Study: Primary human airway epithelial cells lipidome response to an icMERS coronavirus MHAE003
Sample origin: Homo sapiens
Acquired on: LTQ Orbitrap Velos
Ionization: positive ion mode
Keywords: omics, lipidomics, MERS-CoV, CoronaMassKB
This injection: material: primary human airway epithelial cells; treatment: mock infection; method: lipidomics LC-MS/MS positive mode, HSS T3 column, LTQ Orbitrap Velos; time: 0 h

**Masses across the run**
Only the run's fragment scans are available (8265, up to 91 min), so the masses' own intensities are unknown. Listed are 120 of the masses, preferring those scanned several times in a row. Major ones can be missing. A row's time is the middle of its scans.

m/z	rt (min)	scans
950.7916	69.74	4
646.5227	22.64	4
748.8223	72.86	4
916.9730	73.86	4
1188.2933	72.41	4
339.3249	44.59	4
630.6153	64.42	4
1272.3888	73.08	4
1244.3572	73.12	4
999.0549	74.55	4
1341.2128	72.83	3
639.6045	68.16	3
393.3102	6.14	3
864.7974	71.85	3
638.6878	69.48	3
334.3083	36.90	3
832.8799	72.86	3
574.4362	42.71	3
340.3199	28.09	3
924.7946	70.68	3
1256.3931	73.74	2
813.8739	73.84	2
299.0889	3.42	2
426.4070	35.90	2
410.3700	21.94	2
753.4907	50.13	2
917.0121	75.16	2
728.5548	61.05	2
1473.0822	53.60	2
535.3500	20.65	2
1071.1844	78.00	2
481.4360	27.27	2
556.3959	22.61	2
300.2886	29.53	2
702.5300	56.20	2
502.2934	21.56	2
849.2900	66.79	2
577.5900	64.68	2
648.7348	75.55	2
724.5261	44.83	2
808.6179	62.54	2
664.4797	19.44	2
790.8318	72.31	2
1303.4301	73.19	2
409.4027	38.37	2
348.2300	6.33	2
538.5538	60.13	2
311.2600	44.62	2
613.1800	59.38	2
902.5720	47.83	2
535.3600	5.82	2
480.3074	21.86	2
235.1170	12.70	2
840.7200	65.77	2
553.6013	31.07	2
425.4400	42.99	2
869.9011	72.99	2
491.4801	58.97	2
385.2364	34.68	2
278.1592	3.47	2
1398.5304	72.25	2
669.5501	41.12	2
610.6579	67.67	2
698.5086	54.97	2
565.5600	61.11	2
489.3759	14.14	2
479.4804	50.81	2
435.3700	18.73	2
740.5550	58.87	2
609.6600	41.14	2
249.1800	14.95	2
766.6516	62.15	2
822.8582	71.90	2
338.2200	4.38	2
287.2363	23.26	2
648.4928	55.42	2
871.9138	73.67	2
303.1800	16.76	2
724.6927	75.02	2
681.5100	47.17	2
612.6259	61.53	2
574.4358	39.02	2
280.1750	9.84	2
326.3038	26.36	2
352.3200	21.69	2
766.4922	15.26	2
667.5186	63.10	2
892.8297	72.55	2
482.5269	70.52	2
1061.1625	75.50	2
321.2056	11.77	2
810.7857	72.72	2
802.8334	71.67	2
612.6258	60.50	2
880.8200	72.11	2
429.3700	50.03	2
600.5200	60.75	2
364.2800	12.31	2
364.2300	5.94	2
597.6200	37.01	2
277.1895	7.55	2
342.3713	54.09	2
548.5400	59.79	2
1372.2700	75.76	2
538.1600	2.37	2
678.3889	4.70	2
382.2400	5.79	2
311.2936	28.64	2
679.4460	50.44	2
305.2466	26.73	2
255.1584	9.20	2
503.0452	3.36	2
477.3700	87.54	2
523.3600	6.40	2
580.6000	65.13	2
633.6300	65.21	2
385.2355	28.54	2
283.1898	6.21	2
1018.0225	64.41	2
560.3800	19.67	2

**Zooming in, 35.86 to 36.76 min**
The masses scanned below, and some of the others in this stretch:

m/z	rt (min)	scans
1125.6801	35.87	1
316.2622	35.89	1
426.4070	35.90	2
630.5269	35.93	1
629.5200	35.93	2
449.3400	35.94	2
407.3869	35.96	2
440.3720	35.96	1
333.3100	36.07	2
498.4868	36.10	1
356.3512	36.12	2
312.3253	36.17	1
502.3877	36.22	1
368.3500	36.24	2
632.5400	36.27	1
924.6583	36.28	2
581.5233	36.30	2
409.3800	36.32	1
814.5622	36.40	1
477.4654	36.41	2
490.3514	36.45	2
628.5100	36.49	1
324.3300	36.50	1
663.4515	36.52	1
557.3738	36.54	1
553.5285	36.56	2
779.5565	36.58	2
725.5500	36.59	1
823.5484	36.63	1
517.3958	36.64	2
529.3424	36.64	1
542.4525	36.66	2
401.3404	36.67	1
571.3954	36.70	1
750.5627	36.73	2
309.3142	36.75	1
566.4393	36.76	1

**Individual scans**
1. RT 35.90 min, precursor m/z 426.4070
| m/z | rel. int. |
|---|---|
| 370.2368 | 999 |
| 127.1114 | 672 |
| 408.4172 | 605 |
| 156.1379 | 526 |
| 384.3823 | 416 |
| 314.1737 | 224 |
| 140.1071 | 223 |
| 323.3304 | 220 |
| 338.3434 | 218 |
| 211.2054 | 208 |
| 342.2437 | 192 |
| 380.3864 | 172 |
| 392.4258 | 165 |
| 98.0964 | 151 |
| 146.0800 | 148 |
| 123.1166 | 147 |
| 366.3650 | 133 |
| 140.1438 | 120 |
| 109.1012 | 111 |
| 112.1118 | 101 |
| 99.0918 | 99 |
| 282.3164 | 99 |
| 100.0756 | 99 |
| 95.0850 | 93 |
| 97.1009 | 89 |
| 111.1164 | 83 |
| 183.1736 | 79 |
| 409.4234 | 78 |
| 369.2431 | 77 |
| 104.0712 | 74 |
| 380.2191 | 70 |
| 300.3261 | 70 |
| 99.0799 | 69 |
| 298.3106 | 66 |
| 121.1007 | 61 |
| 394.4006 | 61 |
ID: By mass alone: 146.0800 C6H12NO3+, 140.1438 C9H18N+, 140.1071 C8H14NO+, 123.1166 C9H15+, 121.1007 C9H13+, 112.1118 C7H14N+, 111.1164 C8H15+, 109.1012 C8H13+, 104.0712 C4H10NO2+, 99.0918 C5H11N2+, 98.0964 C6H12N+, 97.1009 C7H13+, 95.0850 C7H11+.

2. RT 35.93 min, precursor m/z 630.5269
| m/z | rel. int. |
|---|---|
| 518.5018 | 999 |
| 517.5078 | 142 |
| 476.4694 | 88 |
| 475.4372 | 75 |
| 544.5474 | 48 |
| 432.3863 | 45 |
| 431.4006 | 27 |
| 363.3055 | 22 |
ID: Likely inorganic or metal-containing ion. A better scan would help confirm this. Confidence 0.67.

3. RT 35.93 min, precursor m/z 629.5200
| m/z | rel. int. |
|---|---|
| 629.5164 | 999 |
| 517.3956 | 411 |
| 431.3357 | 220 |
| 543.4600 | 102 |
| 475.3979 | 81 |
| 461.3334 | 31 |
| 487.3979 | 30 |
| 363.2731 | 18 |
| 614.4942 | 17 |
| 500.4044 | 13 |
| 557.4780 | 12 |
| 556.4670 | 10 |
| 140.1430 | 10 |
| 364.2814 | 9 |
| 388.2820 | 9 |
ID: Likely inorganic or metal-containing ion. A better scan would help confirm this. Confidence 0.78.

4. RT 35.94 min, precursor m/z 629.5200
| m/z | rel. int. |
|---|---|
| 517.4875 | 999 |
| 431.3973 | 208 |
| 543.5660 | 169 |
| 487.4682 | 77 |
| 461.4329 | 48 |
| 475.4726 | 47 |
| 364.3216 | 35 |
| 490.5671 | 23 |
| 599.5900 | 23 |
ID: Likely inorganic or metal-containing ion. A better scan would help confirm this. Confidence 0.78.

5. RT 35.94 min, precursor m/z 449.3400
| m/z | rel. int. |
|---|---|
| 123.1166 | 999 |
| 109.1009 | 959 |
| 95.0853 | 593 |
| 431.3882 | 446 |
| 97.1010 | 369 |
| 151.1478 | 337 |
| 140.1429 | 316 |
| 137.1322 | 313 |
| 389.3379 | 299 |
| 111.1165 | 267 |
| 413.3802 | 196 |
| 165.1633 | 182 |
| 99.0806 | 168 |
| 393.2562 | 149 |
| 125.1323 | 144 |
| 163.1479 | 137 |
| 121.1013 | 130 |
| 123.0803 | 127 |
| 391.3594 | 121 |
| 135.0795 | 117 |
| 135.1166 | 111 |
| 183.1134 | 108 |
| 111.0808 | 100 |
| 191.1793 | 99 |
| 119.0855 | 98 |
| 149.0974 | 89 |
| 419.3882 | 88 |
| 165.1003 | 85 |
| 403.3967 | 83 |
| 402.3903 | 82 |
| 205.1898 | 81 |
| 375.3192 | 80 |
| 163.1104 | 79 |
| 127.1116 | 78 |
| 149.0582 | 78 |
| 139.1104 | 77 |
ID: By mass alone: 165.1633 C12H21+, 163.1479 C12H19+, 151.1478 C11H19+, 140.1429 C9H18N+, 137.1322 C10H17+, 135.1166 C10H15+, 125.1323 C9H17+, 123.1166 C9H15+, 121.1013 C9H13+, 119.0855 C9H11+, 111.1165 C8H15+, 111.0808 C7H11O+, 109.1009 C8H13+, 99.0806 C6H11O+, 97.1010 C7H13+, 95.0853 C7H11+.

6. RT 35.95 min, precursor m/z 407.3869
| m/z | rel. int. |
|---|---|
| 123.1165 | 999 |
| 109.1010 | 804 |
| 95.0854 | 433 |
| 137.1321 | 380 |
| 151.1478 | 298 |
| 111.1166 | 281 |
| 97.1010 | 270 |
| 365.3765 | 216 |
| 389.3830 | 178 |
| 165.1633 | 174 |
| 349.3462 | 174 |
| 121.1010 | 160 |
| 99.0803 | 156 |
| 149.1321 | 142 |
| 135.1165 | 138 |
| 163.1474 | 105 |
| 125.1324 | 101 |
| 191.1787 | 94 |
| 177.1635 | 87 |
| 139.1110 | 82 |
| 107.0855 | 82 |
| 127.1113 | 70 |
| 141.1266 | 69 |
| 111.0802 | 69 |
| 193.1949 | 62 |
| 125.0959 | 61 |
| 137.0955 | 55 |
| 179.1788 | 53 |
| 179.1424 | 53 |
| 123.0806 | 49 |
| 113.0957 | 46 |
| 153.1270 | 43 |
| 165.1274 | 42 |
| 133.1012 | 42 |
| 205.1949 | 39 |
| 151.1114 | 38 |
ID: Likely formula C27H50O2 ([M+H]+, ion C27H51O2+). Confidence 0.91.
Fragment ions:
m/z 365.3765 C25H49O+ (loss of C2H2O)
m/z 349.3462 C24H45O+ (loss of C3H6O)
m/z 193.1949 C14H25+
m/z 191.1787 C14H23+
m/z 179.1788 C13H23+
m/z 179.1424 C12H19O+
m/z 177.1635 C13H21+
m/z 165.1633 C12H21+
m/z 165.1274 C11H17O+
m/z 163.1474 C12H19+
m/z 153.1270 C10H17O+
m/z 151.1478 C11H19+
m/z 149.1321 C11H17+
m/z 141.1266 C9H17O+
m/z 139.1110 C9H15O+
m/z 137.1321 C10H17+
m/z 137.0955 C9H13O+
m/z 135.1165 C10H15+
m/z 133.1012 C10H13+
m/z 127.1113 C8H15O+
m/z 125.1324 C9H17+
m/z 125.0959 C8H13O+
m/z 123.1165 C9H15+
m/z 123.0806 C8H11O+
m/z 121.1010 C9H13+
m/z 113.0957 C7H13O+
m/z 111.1166 C8H15+
m/z 111.0802 C7H11O+
m/z 109.1010 C8H13+
m/z 107.0855 C8H11+
m/z 99.0803 C6H11O+
m/z 97.1010 C7H13+
m/z 95.0854 C7H11+

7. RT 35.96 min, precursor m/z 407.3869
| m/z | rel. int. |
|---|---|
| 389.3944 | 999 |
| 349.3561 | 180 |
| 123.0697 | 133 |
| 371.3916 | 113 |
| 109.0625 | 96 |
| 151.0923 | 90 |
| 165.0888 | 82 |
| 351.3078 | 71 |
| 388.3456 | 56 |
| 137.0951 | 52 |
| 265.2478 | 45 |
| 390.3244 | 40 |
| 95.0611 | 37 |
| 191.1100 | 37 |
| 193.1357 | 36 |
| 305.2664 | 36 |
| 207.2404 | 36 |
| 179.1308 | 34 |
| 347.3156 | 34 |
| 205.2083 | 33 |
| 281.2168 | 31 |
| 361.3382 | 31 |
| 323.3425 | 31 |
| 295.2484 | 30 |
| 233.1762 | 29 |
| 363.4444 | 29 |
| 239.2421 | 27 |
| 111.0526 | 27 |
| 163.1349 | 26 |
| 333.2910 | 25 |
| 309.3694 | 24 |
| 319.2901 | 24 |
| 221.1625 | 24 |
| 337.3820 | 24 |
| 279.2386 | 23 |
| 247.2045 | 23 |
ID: Composition C27H51O2+; not identified further. A better scan would help confirm this. Some main peaks are unassigned, so the spectrum may be mixed.

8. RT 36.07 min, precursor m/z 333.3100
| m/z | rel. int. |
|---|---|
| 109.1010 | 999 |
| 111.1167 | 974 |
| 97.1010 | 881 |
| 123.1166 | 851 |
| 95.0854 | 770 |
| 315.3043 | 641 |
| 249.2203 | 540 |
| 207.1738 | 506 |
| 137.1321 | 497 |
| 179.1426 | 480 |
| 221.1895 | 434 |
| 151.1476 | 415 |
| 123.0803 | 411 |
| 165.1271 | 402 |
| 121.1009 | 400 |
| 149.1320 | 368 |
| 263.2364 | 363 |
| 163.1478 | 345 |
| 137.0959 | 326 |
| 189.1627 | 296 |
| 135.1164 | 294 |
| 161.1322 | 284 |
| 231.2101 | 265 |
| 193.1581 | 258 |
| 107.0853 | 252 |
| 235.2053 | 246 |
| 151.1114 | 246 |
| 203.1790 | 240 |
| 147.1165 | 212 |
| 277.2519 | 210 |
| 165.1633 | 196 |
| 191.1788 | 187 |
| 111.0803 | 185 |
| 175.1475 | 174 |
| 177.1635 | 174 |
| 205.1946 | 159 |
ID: By mass alone: 123.1166 C9H15+, 121.1009 C9H13+, 111.1167 C8H15+, 109.1010 C8H13+, 107.0853 C8H11+, 97.1010 C7H13+, 95.0854 C7H11+. Formula candidates: C18H41N2O3+ 0.12.

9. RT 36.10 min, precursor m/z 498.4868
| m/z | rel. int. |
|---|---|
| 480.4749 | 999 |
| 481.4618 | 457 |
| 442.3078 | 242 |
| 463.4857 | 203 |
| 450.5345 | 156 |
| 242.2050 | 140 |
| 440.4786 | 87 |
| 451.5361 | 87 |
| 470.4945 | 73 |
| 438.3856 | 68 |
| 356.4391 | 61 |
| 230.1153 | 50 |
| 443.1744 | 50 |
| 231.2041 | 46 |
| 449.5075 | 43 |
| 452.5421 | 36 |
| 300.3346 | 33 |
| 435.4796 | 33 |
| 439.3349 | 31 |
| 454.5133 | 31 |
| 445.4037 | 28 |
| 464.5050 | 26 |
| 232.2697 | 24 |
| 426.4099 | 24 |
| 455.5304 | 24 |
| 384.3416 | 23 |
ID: Composition C31H64NO3+; not identified further. Confidence 0.91.
Fragment ions:
m/z 481.4618 C31H61O3+ (loss of NH3)
m/z 480.4749 C31H62NO2+ (loss of H2O)
m/z 470.4945 C30H64NO2+ (loss of CO)

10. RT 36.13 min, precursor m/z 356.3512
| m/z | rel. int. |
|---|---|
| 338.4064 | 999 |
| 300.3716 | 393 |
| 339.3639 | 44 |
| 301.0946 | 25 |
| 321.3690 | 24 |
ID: Best ion formula, uncertain: C22H46NO2+. Some main peaks are unassigned, so the spectrum may be mixed.

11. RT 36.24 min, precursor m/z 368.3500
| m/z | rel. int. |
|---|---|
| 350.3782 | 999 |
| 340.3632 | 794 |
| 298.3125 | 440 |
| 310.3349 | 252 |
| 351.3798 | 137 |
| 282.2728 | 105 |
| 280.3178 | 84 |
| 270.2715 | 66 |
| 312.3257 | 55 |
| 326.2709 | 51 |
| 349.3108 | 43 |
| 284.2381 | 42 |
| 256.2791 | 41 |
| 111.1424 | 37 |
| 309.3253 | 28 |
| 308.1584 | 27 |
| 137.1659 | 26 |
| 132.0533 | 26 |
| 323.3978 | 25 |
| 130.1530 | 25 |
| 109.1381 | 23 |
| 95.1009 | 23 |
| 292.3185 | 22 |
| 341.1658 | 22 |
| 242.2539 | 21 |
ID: Best ion formula, uncertain: C23H46NO2+. A better scan would help confirm this. Some main peaks are unassigned, so the spectrum may be mixed.

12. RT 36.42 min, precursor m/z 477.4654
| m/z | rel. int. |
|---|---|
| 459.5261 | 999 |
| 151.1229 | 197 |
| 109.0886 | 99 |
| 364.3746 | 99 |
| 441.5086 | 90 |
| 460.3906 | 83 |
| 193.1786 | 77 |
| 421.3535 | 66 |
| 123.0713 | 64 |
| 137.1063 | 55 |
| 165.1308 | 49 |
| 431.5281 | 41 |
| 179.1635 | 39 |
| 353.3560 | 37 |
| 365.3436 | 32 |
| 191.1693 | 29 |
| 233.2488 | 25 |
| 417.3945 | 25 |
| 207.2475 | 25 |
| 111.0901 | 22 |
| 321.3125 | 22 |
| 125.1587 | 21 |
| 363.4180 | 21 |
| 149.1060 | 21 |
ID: By mass alone: 151.1229 C9H15N2+, 137.1063 C8H13N2+.

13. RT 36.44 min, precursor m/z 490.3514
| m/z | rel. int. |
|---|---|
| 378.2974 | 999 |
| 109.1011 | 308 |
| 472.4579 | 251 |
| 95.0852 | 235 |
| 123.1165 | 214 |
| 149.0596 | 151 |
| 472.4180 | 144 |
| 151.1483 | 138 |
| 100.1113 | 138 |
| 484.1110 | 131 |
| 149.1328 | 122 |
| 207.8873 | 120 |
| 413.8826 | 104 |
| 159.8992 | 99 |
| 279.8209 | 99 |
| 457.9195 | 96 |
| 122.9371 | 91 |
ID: Best ion formula, uncertain: C29H48NO5+. Confidence 0.57.
Fragment ions:
m/z 378.2974 C23H40NO3+ (loss of C6H8O2)
m/z 151.1483 C11H19+
m/z 149.1328 C11H17+
m/z 149.0596 C9H9O2+
m/z 123.1165 C9H15+
m/z 109.1011 C8H13+
m/z 100.1113 C6H14N+
m/z 95.0852 C7H11+

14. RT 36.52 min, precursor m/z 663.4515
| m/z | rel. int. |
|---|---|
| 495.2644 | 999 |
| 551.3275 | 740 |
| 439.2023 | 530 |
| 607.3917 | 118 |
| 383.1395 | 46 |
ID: Tris(2,4-di-tert-butylphenyl)phosphate, C42H63O4P, [M+H]+, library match (level 2). SMILES CC(C)(C)c1ccc(OP(=O)(Oc2ccc(C(C)(C)C)cc2C(C)(C)C)Oc2ccc(C(C)(C)C)cc2C(C)(C)C)c(C(C)(C)C)c1 A positional isomer or stereoisomer could give the same spectrum. Class: Organic acids and derivatives / Organic phosphoric acids and derivatives.
Fragment ions:
m/z 607.3917 C38H56O4P+ (loss of C4H8)
m/z 551.3275 C34H48O4P+ (loss of C8H16)
m/z 495.2644 C30H40O4P+ (loss of C12H24)
m/z 439.2023 C26H32O4P+
m/z 383.1395 C22H24O4P+

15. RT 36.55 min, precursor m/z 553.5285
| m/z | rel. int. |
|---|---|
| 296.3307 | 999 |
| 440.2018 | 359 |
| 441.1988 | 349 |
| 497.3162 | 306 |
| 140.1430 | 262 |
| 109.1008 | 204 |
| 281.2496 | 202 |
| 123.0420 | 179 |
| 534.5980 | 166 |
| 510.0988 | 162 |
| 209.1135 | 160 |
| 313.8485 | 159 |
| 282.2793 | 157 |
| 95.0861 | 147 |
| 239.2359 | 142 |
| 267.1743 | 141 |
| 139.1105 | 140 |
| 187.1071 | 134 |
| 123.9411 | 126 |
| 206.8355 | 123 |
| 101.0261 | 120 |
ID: By mass alone: 140.1430 C9H18N+, 109.1008 C8H13+, 95.0861 C7H11+.

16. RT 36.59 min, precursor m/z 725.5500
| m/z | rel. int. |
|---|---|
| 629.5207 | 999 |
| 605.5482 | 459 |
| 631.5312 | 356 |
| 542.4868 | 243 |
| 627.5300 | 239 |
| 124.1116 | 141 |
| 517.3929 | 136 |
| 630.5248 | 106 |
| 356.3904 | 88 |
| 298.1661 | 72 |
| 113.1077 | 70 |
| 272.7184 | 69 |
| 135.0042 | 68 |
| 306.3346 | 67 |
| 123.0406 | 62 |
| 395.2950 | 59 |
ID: By mass alone: 124.1116 C8H14N+, 113.1077 C6H13N2+.

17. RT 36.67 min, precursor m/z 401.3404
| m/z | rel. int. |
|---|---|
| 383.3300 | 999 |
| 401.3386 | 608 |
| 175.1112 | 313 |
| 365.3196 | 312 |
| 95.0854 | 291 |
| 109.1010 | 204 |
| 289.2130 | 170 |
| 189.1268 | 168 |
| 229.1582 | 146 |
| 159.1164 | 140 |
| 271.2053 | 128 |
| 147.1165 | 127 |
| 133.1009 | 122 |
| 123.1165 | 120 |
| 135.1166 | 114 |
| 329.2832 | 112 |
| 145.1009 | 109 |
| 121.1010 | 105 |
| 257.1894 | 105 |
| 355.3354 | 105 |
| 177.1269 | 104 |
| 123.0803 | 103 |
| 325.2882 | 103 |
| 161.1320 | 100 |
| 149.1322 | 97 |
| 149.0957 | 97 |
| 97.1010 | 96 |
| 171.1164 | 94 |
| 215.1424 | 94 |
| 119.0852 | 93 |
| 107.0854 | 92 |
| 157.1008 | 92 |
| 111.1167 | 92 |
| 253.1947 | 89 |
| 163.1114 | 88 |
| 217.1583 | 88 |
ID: Composition C27H45O2+; not identified further. Confidence 1.00. Likely class: Steroids and steroid derivatives.
Fragment ions:
m/z 401.3386 C27H45O2+ (precursor)
m/z 383.3300 C27H43O+ (loss of H2O)
m/z 365.3196 C27H41+ (loss of 2 H2O)
m/z 355.3354 C26H43+ (loss of CH2O2)
m/z 329.2832 C23H37O+ (loss of C4H8O)
m/z 325.2882 C24H37+ (loss of C3H8O2)
m/z 271.2053 C19H27O+ (loss of C8H18O)
m/z 257.1894 C18H25O+ (loss of C9H20O)
m/z 229.1582 C16H21O+ (loss of C11H24O)
m/z 217.1583 C15H21O+ (loss of C12H24O)
m/z 215.1424 C15H19O+ (loss of C12H26O)
m/z 189.1268 C13H17O+
m/z 177.1269 C12H17O+
m/z 175.1112 C12H15O+
m/z 171.1164 C13H15+
m/z 163.1114 C11H15O+
m/z 161.1320 C12H17+
m/z 159.1164 C12H15+
m/z 157.1008 C12H13+
m/z 149.1322 C11H17+
m/z 149.0957 C10H13O+
m/z 147.1165 C11H15+
m/z 145.1009 C11H13+
m/z 135.1166 C10H15+
m/z 133.1009 C10H13+
m/z 123.1165 C9H15+
m/z 123.0803 C8H11O+
m/z 121.1010 C9H13+
m/z 119.0852 C9H11+
m/z 111.1167 C8H15+
m/z 109.1010 C8H13+
m/z 107.0854 C8H11+
m/z 97.1010 C7H13+
m/z 95.0854 C7H11+

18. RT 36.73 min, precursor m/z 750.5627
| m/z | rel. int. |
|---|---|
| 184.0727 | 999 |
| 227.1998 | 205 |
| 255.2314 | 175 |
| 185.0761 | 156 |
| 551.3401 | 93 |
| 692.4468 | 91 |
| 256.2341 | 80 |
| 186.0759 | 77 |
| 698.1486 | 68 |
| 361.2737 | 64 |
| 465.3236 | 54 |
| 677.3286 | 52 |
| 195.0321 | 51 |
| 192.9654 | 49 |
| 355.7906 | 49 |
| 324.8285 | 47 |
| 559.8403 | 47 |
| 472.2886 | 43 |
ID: Tentatively the lipid PS O-34:0 (C40H80NO9P, [M+H]+). Confidence 0.51.
Fragment ions:
m/z 361.2737 C23H37O3+
m/z 255.2314 C16H31O2+
m/z 227.1998 C14H27O2+
m/z 184.0727 C5H15NO4P+

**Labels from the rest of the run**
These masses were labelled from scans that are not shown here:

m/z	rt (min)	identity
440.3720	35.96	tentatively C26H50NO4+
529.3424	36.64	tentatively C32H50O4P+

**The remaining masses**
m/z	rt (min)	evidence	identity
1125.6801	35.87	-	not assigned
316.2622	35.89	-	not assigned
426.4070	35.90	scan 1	not assigned
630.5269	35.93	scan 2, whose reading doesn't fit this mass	not assigned
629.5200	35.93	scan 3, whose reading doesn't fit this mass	not assigned
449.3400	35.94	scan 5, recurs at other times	not assigned (perhaps background, or a peak's tail)
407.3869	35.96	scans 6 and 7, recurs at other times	probably C27H50O2 [M+H]+ (perhaps background, or a peak's tail)
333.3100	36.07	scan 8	not assigned
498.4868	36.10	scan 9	C31H64NO3+
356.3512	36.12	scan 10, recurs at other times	tentatively C22H46NO2+ (the spectrum may be mixed) (perhaps background, or a peak's tail)
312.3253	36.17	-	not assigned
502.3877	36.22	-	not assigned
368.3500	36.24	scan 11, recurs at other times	tentatively C23H46NO2+ (the spectrum may be mixed) (perhaps background, or a peak's tail)
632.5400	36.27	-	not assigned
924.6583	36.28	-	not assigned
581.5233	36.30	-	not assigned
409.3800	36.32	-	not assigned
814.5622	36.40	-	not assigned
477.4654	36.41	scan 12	not assigned
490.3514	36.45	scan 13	tentatively C29H48NO5+
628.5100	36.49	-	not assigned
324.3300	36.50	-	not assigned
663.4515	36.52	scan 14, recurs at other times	putatively Tris(2,4-di-tert-butylphenyl)phosphate, C42H63O4P [M+H]+, usually a lab contaminant (perhaps background, or a peak's tail)
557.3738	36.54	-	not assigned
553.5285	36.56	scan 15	not assigned
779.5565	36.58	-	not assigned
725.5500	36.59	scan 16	not assigned
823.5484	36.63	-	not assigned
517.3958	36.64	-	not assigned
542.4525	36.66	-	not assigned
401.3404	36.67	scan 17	C27H45O2+
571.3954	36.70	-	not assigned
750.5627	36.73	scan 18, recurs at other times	tentatively PS O-34:0, C40H80NO9P [M+H]+ (perhaps background, or a peak's tail)
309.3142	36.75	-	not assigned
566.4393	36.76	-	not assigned